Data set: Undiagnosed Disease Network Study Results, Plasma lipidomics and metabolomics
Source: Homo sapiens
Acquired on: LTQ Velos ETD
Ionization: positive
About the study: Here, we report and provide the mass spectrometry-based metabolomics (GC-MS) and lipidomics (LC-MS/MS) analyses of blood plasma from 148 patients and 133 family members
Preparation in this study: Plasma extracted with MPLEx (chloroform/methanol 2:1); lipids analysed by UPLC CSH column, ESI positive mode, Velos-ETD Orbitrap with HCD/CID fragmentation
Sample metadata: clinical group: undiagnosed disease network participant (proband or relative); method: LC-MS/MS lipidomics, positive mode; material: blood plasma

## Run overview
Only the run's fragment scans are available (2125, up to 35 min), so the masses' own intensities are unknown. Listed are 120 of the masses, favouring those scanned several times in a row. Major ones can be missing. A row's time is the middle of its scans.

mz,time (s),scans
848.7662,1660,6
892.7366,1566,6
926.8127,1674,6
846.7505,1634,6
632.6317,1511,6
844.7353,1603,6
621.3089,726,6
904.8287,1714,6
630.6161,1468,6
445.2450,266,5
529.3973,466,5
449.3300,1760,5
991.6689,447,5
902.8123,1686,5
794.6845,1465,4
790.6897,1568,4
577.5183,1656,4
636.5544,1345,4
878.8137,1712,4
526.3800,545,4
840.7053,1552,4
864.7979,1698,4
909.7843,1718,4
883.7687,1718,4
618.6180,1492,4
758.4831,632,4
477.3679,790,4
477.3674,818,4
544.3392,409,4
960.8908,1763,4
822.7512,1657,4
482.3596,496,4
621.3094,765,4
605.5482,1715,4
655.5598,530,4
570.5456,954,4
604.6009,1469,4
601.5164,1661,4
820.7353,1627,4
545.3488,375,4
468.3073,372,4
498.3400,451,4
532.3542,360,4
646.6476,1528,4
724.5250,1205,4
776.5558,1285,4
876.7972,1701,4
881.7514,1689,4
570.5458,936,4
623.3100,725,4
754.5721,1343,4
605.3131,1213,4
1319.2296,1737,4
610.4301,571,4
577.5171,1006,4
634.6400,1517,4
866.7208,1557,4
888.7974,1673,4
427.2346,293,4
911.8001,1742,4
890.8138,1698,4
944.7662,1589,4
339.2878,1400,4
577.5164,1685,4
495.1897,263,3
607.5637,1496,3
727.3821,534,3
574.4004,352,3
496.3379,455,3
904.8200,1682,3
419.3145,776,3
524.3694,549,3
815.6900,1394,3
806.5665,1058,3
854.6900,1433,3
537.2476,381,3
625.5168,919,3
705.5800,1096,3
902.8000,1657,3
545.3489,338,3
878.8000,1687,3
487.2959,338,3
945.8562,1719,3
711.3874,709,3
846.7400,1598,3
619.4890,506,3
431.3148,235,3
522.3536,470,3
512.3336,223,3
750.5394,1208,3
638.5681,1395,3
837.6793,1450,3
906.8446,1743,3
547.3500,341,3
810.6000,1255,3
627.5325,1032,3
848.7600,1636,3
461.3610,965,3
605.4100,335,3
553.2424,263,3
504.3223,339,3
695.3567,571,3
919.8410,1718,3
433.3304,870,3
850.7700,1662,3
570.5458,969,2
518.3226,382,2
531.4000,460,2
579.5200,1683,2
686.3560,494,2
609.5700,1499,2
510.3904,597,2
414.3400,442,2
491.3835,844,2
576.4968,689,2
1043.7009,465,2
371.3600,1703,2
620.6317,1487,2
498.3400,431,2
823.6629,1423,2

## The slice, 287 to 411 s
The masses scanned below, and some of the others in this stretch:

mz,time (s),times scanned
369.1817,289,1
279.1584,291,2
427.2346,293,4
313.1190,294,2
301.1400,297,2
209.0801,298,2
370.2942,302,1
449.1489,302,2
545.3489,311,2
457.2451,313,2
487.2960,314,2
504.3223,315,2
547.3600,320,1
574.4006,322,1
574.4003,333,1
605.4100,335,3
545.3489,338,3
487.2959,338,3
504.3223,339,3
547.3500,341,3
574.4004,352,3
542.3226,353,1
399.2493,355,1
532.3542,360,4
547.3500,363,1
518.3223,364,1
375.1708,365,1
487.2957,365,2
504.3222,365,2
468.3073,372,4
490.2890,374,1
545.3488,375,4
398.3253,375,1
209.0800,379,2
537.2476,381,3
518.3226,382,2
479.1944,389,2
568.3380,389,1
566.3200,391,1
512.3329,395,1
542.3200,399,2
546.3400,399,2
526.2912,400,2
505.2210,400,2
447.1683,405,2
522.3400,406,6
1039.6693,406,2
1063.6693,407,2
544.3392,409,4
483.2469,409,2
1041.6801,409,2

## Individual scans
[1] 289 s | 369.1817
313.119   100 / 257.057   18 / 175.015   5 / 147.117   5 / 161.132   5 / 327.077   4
Precursor loses C4H8 to 313.119. Candidate ion formulas, none certain: C19H30O5P+ 0.37.

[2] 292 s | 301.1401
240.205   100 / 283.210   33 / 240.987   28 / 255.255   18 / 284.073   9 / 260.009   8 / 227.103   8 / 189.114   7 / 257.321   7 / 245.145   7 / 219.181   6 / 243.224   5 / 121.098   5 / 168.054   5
The ion is C16H22NaO4+. This ion alone may not settle the call.

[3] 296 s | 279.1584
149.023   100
Likely formula C16H22O4 ([M+H]+, ion C16H23O4+). Likely class: Benzene and substituted derivatives.
Ranked candidates for C16H22O4 [M+H]+: Dibutyl phthalate, CCCCOC(=O)c1ccccc1C(=O)OCCCC, p=0.27; Diisobutyl phthalate, CC(C)COC(=O)c1ccccc1C(=O)OCC(C)C, p=0.06; Octyl hydrogen phthalate, CCCCCCCCOC(=O)c1ccccc1C(=O)O, p=0.05; something else, p=0.62
Annotated peaks: 149.023 C8H5O3+

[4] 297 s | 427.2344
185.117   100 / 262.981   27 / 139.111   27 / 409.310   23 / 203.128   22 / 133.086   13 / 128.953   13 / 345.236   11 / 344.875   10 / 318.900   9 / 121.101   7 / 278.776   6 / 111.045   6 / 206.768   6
Small ions: 139.111 C9H15O+, 133.086 C6H13O3+, 121.101 C9H13+.

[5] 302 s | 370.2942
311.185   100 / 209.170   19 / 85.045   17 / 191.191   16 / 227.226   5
Ion formula probably C21H40NO4+. A better scan would help confirm this. Much of the strong signal is not assigned to this ion.

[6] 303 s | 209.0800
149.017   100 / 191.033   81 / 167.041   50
Ion formula probably C11H13O4+. Much of the strong signal is not assigned to this ion.

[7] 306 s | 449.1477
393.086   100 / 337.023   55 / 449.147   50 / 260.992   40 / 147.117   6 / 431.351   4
Precursor loses C4H8 to 393.086. Small ions: 147.117 C11H15+. Candidate ion formulas, none certain: C19H31O8P2+ 0.26; C24H27NaO5P+ 0.08.

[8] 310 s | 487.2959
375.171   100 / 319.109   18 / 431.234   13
Tentatively CC(C)(C)c1cc2c(c(C(C)(C)C)c1)OP(=O)(O)Oc1c(cc(C(C)(C)C)cc1C(C)(C)C)C2 (C29H43O4P, [M+H]+). Likely class: Organic phosphoric acids and derivatives.
Ranked candidates for C29H43O4P [M+H]+: CC(C)(C)c1cc2c(c(C(C)(C)C)c1)OP(=O)(O)Oc1c(cc(C(C)(C)C)cc1C(C)(C)C)C2, p=0.52; something else, p=0.48
Annotated peaks: 431.234 C25H36O4P+ loss of C4H8; 375.171 C21H28O4P+; 319.109 C17H20O4P+

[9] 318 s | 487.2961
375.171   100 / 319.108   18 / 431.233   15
Tentatively CC(C)(C)c1cc2c(c(C(C)(C)C)c1)OP(=O)(O)Oc1c(cc(C(C)(C)C)cc1C(C)(C)C)C2 (C29H43O4P, [M+H]+). Likely class: Organic phosphoric acids and derivatives.
Ranked candidates for C29H43O4P [M+H]+: CC(C)(C)c1cc2c(c(C(C)(C)C)c1)OP(=O)(O)Oc1c(cc(C(C)(C)C)cc1C(C)(C)C)C2, p=0.54; CC(C)(C)c1ccc2c(C(C)(C)C)c1Cc1c(C(C)(C)C)ccc(c1C(C)(C)C)OP(=O)(O)O2, p=0.04; COP1(=O)Oc2c(cc(C(C)(C)C)cc2C(C)(C)C)-c2cc(C(C)(C)C)cc(C(C)(C)C)c2O1, p=0.04; CC(C)(C)c1cc2c(c(C(C)(C)C)c1)Cc1c(cc(C(C)(C)C)cc1C(C)(C)C)OP(=O)(O)O2, p=0.04; something else, p=0.34
Annotated peaks: 431.233 C25H36O4P+ loss of C4H8; 375.171 C21H28O4P+; 319.108 C17H20O4P+

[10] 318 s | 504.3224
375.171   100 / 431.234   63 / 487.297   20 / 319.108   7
Appears at about the same time as scan 8, and together they fit one molecule, C29H43O4P, as [M+H]+ there and [M+NH4]+ here. So this ion is probably C29H47NO4P+.
Ranked candidates for C29H43O4P [M+NH4]+: CC(C)(C)c1cc2c(c(C(C)(C)C)c1)OP(=O)(O)Oc1c(cc(C(C)(C)C)cc1C(C)(C)C)C2, p=0.47; something else, p=0.53
Annotated peaks: 487.297 C29H44O4P+ loss of NH3; 431.234 C25H36O4P+ loss of C4H11N; 375.171 C21H28O4P+; 319.108 C17H20O4P+

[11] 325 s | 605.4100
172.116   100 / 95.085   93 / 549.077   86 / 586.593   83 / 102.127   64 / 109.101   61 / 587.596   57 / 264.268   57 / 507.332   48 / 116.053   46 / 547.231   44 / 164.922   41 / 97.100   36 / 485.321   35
Small ions: 109.101 C8H13+, 102.127 C6H16N+, 97.100 C7H13+, 95.085 C7H11+.

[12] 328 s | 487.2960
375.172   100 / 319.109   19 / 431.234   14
Tentatively CC(C)(C)c1cc2c(c(C(C)(C)C)c1)OP(=O)(O)Oc1c(cc(C(C)(C)C)cc1C(C)(C)C)C2 (C29H43O4P, [M+H]+).
Ranked candidates for C29H43O4P [M+H]+: CC(C)(C)c1cc2c(c(C(C)(C)C)c1)OP(=O)(O)Oc1c(cc(C(C)(C)C)cc1C(C)(C)C)C2, p=0.54; CC(C)(C)c1ccc2c(C(C)(C)C)c1Cc1c(C(C)(C)C)ccc(c1C(C)(C)C)OP(=O)(O)O2, p=0.04; COP1(=O)Oc2c(cc(C(C)(C)C)cc2C(C)(C)C)-c2cc(C(C)(C)C)cc(C(C)(C)C)c2O1, p=0.04; CC(C)(C)c1cc2c(c(C(C)(C)C)c1)Cc1c(cc(C(C)(C)C)cc1C(C)(C)C)OP(=O)(O)O2, p=0.04; something else, p=0.34
Annotated peaks: 431.234 C25H36O4P+ loss of C4H8; 375.172 C21H28O4P+; 319.109 C17H20O4P+

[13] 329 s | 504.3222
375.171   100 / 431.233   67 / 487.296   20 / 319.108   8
Elutes with scan 12, and together they fit one molecule, C29H43O4P, as [M+H]+ there and [M+NH4]+ here. That would make the ion C29H47NO4P+.
Ranked candidates for C29H43O4P [M+NH4]+: CC(C)(C)c1cc2c(c(C(C)(C)C)c1)OP(=O)(O)Oc1c(cc(C(C)(C)C)cc1C(C)(C)C)C2, p=0.47; something else, p=0.53
Annotated peaks: 487.296 C29H44O4P+ loss of NH3; 431.233 C25H36O4P+ loss of C4H11N; 375.171 C21H28O4P+; 319.108 C17H20O4P+

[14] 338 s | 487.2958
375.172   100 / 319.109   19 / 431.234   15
Tentatively CC(C)(C)c1cc2c(c(C(C)(C)C)c1)OP(=O)(O)Oc1c(cc(C(C)(C)C)cc1C(C)(C)C)C2 (C29H43O4P, [M+H]+).
Ranked candidates for C29H43O4P [M+H]+: CC(C)(C)c1cc2c(c(C(C)(C)C)c1)OP(=O)(O)Oc1c(cc(C(C)(C)C)cc1C(C)(C)C)C2, p=0.54; CC(C)(C)c1ccc2c(C(C)(C)C)c1Cc1c(C(C)(C)C)ccc(c1C(C)(C)C)OP(=O)(O)O2, p=0.04; COP1(=O)Oc2c(cc(C(C)(C)C)cc2C(C)(C)C)-c2cc(C(C)(C)C)cc(C(C)(C)C)c2O1, p=0.04; CC(C)(C)c1cc2c(c(C(C)(C)C)c1)Cc1c(cc(C(C)(C)C)cc1C(C)(C)C)OP(=O)(O)O2, p=0.04; something else, p=0.34
Annotated peaks: 431.234 C25H36O4P+ loss of C4H8; 375.172 C21H28O4P+; 319.109 C17H20O4P+

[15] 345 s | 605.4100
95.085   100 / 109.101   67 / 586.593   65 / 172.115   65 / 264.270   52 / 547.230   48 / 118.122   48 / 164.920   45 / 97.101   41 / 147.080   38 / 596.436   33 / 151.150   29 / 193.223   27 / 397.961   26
Small ions: 118.122 C6H16NO+, 109.101 C8H13+, 97.101 C7H13+, 95.085 C7H11+.

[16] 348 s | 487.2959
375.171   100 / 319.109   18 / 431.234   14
Tentatively CC(C)(C)c1cc2c(c(C(C)(C)C)c1)OP(=O)(O)Oc1c(cc(C(C)(C)C)cc1C(C)(C)C)C2 (C29H43O4P, [M+H]+). Likely class: Organic phosphoric acids and derivatives.
Ranked candidates for C29H43O4P [M+H]+: CC(C)(C)c1cc2c(c(C(C)(C)C)c1)OP(=O)(O)Oc1c(cc(C(C)(C)C)cc1C(C)(C)C)C2, p=0.53; CC(C)(C)c1ccc2c(C(C)(C)C)c1Cc1c(C(C)(C)C)ccc(c1C(C)(C)C)OP(=O)(O)O2, p=0.04; COP1(=O)Oc2c(cc(C(C)(C)C)cc2C(C)(C)C)-c2cc(C(C)(C)C)cc(C(C)(C)C)c2O1, p=0.04; CC(C)(C)c1cc2c(c(C(C)(C)C)c1)Cc1c(cc(C(C)(C)C)cc1C(C)(C)C)OP(=O)(O)O2, p=0.04; something else, p=0.35
Annotated peaks: 431.234 C25H36O4P+ loss of C4H8; 375.171 C21H28O4P+; 319.109 C17H20O4P+

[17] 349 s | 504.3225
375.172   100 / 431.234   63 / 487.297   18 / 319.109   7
This mass peaks at the same time as that of scan 12, and the two masses fit one molecule, C29H43O4P, as [M+H]+ there and [M+NH4]+ here. The ion is then C29H47NO4P+.
Ranked candidates for C29H43O4P [M+NH4]+: CC(C)(C)c1cc2c(c(C(C)(C)C)c1)OP(=O)(O)Oc1c(cc(C(C)(C)C)cc1C(C)(C)C)C2, p=0.47; something else, p=0.53
Annotated peaks: 487.297 C29H44O4P+ loss of NH3; 431.234 C25H36O4P+ loss of C4H11N; 375.172 C21H28O4P+; 319.109 C17H20O4P+

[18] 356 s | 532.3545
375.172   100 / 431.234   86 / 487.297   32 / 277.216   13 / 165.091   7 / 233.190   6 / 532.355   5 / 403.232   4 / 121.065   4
Precursor loses C2H7N to 487.297. Small ions: 165.091 C10H13O2+. Candidate ion formulas, none certain: C30H50N3O3S+ 0.17.

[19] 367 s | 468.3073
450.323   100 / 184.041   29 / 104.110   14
The ion is C22H47NO7P+. A better scan would help confirm this. Much of the strong signal is not assigned to this ion.

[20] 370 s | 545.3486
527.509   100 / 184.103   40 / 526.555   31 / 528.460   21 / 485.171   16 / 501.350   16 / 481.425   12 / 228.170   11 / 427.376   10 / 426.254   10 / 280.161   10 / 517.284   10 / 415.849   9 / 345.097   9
Ion formula probably C31H50N2O4P+. This ion alone may not settle the call. Much of the strong signal is not assigned to this ion.

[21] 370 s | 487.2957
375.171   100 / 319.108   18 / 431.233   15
Tentatively CC(C)(C)c1cc2c(c(C(C)(C)C)c1)OP(=O)(O)Oc1c(cc(C(C)(C)C)cc1C(C)(C)C)C2 (C29H43O4P, [M+H]+). Likely class: Organic phosphoric acids and derivatives.
Ranked candidates for C29H43O4P [M+H]+: CC(C)(C)c1cc2c(c(C(C)(C)C)c1)OP(=O)(O)Oc1c(cc(C(C)(C)C)cc1C(C)(C)C)C2, p=0.54; CC(C)(C)c1ccc2c(C(C)(C)C)c1Cc1c(C(C)(C)C)ccc(c1C(C)(C)C)OP(=O)(O)O2, p=0.04; COP1(=O)Oc2c(cc(C(C)(C)C)cc2C(C)(C)C)-c2cc(C(C)(C)C)cc(C(C)(C)C)c2O1, p=0.04; CC(C)(C)c1cc2c(c(C(C)(C)C)c1)Cc1c(cc(C(C)(C)C)cc1C(C)(C)C)OP(=O)(O)O2, p=0.04; something else, p=0.34
Annotated peaks: 431.233 C25H36O4P+ loss of C4H8; 375.171 C21H28O4P+; 319.108 C17H20O4P+

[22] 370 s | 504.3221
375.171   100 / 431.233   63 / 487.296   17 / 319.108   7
Comes out with scan 21, and together they fit one molecule, C29H43O4P, as [M+H]+ there and [M+NH4]+ here. So this ion is probably C29H47NO4P+.
Ranked candidates for C29H43O4P [M+NH4]+: CC(C)(C)c1cc2c(c(C(C)(C)C)c1)OP(=O)(O)Oc1c(cc(C(C)(C)C)cc1C(C)(C)C)C2, p=0.47; something else, p=0.53
Annotated peaks: 487.296 C29H44O4P+ loss of NH3; 431.233 C25H36O4P+ loss of C4H11N; 375.171 C21H28O4P+; 319.108 C17H20O4P+

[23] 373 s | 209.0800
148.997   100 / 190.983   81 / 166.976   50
Reads as calcium adduct ion (CaC5H17N2O4+).

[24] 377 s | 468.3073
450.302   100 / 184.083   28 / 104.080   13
The ion is C22H47NO7P+. A better scan would help confirm this.

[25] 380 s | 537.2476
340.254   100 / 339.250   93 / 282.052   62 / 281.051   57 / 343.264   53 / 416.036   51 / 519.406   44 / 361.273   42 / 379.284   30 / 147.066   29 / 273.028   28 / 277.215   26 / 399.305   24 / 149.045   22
Small ions: 147.066 C7H7N4+.

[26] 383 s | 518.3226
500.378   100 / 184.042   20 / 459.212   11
The ion is C26H49NO7P+. A better scan would help confirm this. Much of the strong signal is not assigned to this ion.

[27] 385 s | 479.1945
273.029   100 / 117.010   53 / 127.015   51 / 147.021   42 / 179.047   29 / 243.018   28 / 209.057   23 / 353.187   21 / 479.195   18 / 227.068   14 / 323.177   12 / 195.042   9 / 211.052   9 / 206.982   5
Likely formula C21H36O8P2 ([M+H]+, ion C21H37O8P2+).
Ranked candidates for C21H36O8P2 [M+H]+: COP(=O)(OC)OCC1(CO)COP(Oc2ccc(C(C)(C)C)cc2C(C)(C)C)OC1 (in silico), p=0.13; something else, p=0.87
Annotated peaks: 479.195 C21H37O8P2+ precursor; 353.187 C19H30O4P+; 323.177 C18H28O3P+; 273.029 C7H15O7P2+; 243.018 C6H13O6P2+; 211.052 C10H12O3P+; 209.057 C7H14O5P+; 206.982 C2H9O7P2+; 195.042 C6H12O5P+; 179.047 C6H12O4P+; 147.021 C5H8O3P+; 127.015 C2H8O4P+

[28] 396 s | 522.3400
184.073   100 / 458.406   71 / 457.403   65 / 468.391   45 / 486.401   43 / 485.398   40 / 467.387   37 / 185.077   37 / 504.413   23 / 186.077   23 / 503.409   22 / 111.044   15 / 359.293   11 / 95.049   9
Small ions: 111.044 C6H7O2+, 95.049 C6H7O+.

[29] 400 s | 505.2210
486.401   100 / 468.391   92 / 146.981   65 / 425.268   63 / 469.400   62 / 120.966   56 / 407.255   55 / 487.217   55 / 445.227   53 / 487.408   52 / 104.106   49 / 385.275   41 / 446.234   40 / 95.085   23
Small ions: 104.106 C5H14NO+, 95.085 C7H11+. Commonly read as 104.106 (choline), though other structures fit.

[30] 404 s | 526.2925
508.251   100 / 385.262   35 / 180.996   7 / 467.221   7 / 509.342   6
Ion formula probably C27H45NO7P+. A better scan would help confirm this.

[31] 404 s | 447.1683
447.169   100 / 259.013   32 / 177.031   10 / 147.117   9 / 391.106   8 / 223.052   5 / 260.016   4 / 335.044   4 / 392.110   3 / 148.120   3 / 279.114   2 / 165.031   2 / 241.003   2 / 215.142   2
Precursor loses C4H8 to 391.106. Small ions: 147.117 C11H15+.

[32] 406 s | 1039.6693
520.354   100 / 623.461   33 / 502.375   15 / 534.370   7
Ion formula probably C52H101N2O14P2+. A better scan would help confirm this. Much of the strong signal is not assigned to this ion.

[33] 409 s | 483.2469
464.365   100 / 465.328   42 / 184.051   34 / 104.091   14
Ion formula probably C23H41NaO7P+. This ion alone may not settle the call. Much of the strong signal is not assigned to this ion.

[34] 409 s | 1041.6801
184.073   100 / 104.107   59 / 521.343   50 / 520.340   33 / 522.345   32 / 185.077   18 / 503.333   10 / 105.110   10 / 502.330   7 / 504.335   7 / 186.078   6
Ion formula probably C52H101N2O14P2+. The selected precursor is its M+2 isotope peak.

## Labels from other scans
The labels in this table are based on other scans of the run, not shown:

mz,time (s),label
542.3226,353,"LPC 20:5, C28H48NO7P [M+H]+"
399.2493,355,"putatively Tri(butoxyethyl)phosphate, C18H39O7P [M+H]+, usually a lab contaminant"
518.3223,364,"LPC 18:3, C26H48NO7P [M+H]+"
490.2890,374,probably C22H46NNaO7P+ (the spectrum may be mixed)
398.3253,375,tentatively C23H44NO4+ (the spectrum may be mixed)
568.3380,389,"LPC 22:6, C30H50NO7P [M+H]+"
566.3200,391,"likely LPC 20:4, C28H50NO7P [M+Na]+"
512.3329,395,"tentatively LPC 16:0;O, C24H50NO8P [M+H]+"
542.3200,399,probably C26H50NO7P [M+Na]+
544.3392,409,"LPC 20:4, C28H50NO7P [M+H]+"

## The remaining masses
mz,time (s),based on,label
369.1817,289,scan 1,no label
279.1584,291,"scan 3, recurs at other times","probably C16H22O4 [M+H]+ (perhaps background, or a peak's tail)"
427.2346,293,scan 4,no label
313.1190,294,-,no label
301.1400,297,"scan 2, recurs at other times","probably C16H22NaO4+ (perhaps background, or a peak's tail)"
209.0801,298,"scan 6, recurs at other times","tentatively C11H13O4+ (the spectrum may be mixed) (perhaps background, or a peak's tail)"
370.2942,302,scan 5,tentatively C21H40NO4+ (the spectrum may be mixed)
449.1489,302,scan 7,no label
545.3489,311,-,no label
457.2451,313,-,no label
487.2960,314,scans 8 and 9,"tentatively CC(C)(C)c1cc2c(c(C(C)(C)C)c1)OP(=O)(O)Oc1c(cc(C(C)(C)C)cc1C(C)(C)C)C2, C29H43O4P [M+H]+, usually a lab contaminant"
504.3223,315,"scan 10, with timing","probably [M+NH4]+ of the molecule that gives 487.2960 (C29H43O4P), usually a lab contaminant"
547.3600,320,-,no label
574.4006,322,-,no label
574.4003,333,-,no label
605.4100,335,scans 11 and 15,no label
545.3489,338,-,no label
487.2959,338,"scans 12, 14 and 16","tentatively CC(C)(C)c1cc2c(c(C(C)(C)C)c1)OP(=O)(O)Oc1c(cc(C(C)(C)C)cc1C(C)(C)C)C2, C29H43O4P [M+H]+, usually a lab contaminant"
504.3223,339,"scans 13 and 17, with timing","probably [M+NH4]+ of the molecule that gives 487.2959 (C29H43O4P), usually a lab contaminant"
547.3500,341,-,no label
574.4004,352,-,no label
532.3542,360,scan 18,no label
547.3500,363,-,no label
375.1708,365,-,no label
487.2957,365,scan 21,"tentatively CC(C)(C)c1cc2c(c(C(C)(C)C)c1)OP(=O)(O)Oc1c(cc(C(C)(C)C)cc1C(C)(C)C)C2, C29H43O4P [M+H]+, usually a lab contaminant"
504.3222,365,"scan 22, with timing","probably [M+NH4]+ of the molecule that gives 487.2957 (C29H43O4P), usually a lab contaminant"
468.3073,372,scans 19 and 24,probably C22H47NO7P+ (the spectrum may be mixed)
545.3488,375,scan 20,tentatively C31H50N2O4P+ (the spectrum may be mixed)
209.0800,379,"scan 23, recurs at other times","probably a calcium adduct ion (perhaps background, or a peak's tail)"
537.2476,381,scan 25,no label
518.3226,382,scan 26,probably C26H49NO7P+ (the spectrum may be mixed)
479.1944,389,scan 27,probably C21H36O8P2 [M+H]+
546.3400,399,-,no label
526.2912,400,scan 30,tentatively C27H45NO7P+
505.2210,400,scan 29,no label
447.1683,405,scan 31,no label
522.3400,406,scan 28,no label
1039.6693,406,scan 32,tentatively C52H101N2O14P2+ (the spectrum may be mixed)
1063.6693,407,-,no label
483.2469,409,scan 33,tentatively C23H41NaO7P+ (the spectrum may be mixed)
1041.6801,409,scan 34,perhaps an isotope peak of C52H101N2O14P2+

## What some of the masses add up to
- At 314 s, 2 masses probably come from one molecule, tentatively CC(C)(C)c1cc2c(c(C(C)(C)C)c1)OP(=O)(O)Oc1c(cc(C(C)(C)C)cc1C(C)(C)C)C2 (C29H43O4P), usually a lab contaminant: 487.2960 [M+H]+ and 504.3223 [M+NH4]+.
- At 338 s, 2 masses probably come from one molecule, tentatively CC(C)(C)c1cc2c(c(C(C)(C)C)c1)OP(=O)(O)Oc1c(cc(C(C)(C)C)cc1C(C)(C)C)C2 (C29H43O4P), usually a lab contaminant: 487.2959 [M+H]+ and 504.3223 [M+NH4]+.
- At 365 s, 2 masses probably come from one molecule, tentatively CC(C)(C)c1cc2c(c(C(C)(C)C)c1)OP(=O)(O)Oc1c(cc(C(C)(C)C)cc1C(C)(C)C)C2 (C29H43O4P), usually a lab contaminant: 487.2957 [M+H]+ and 504.3222 [M+NH4]+.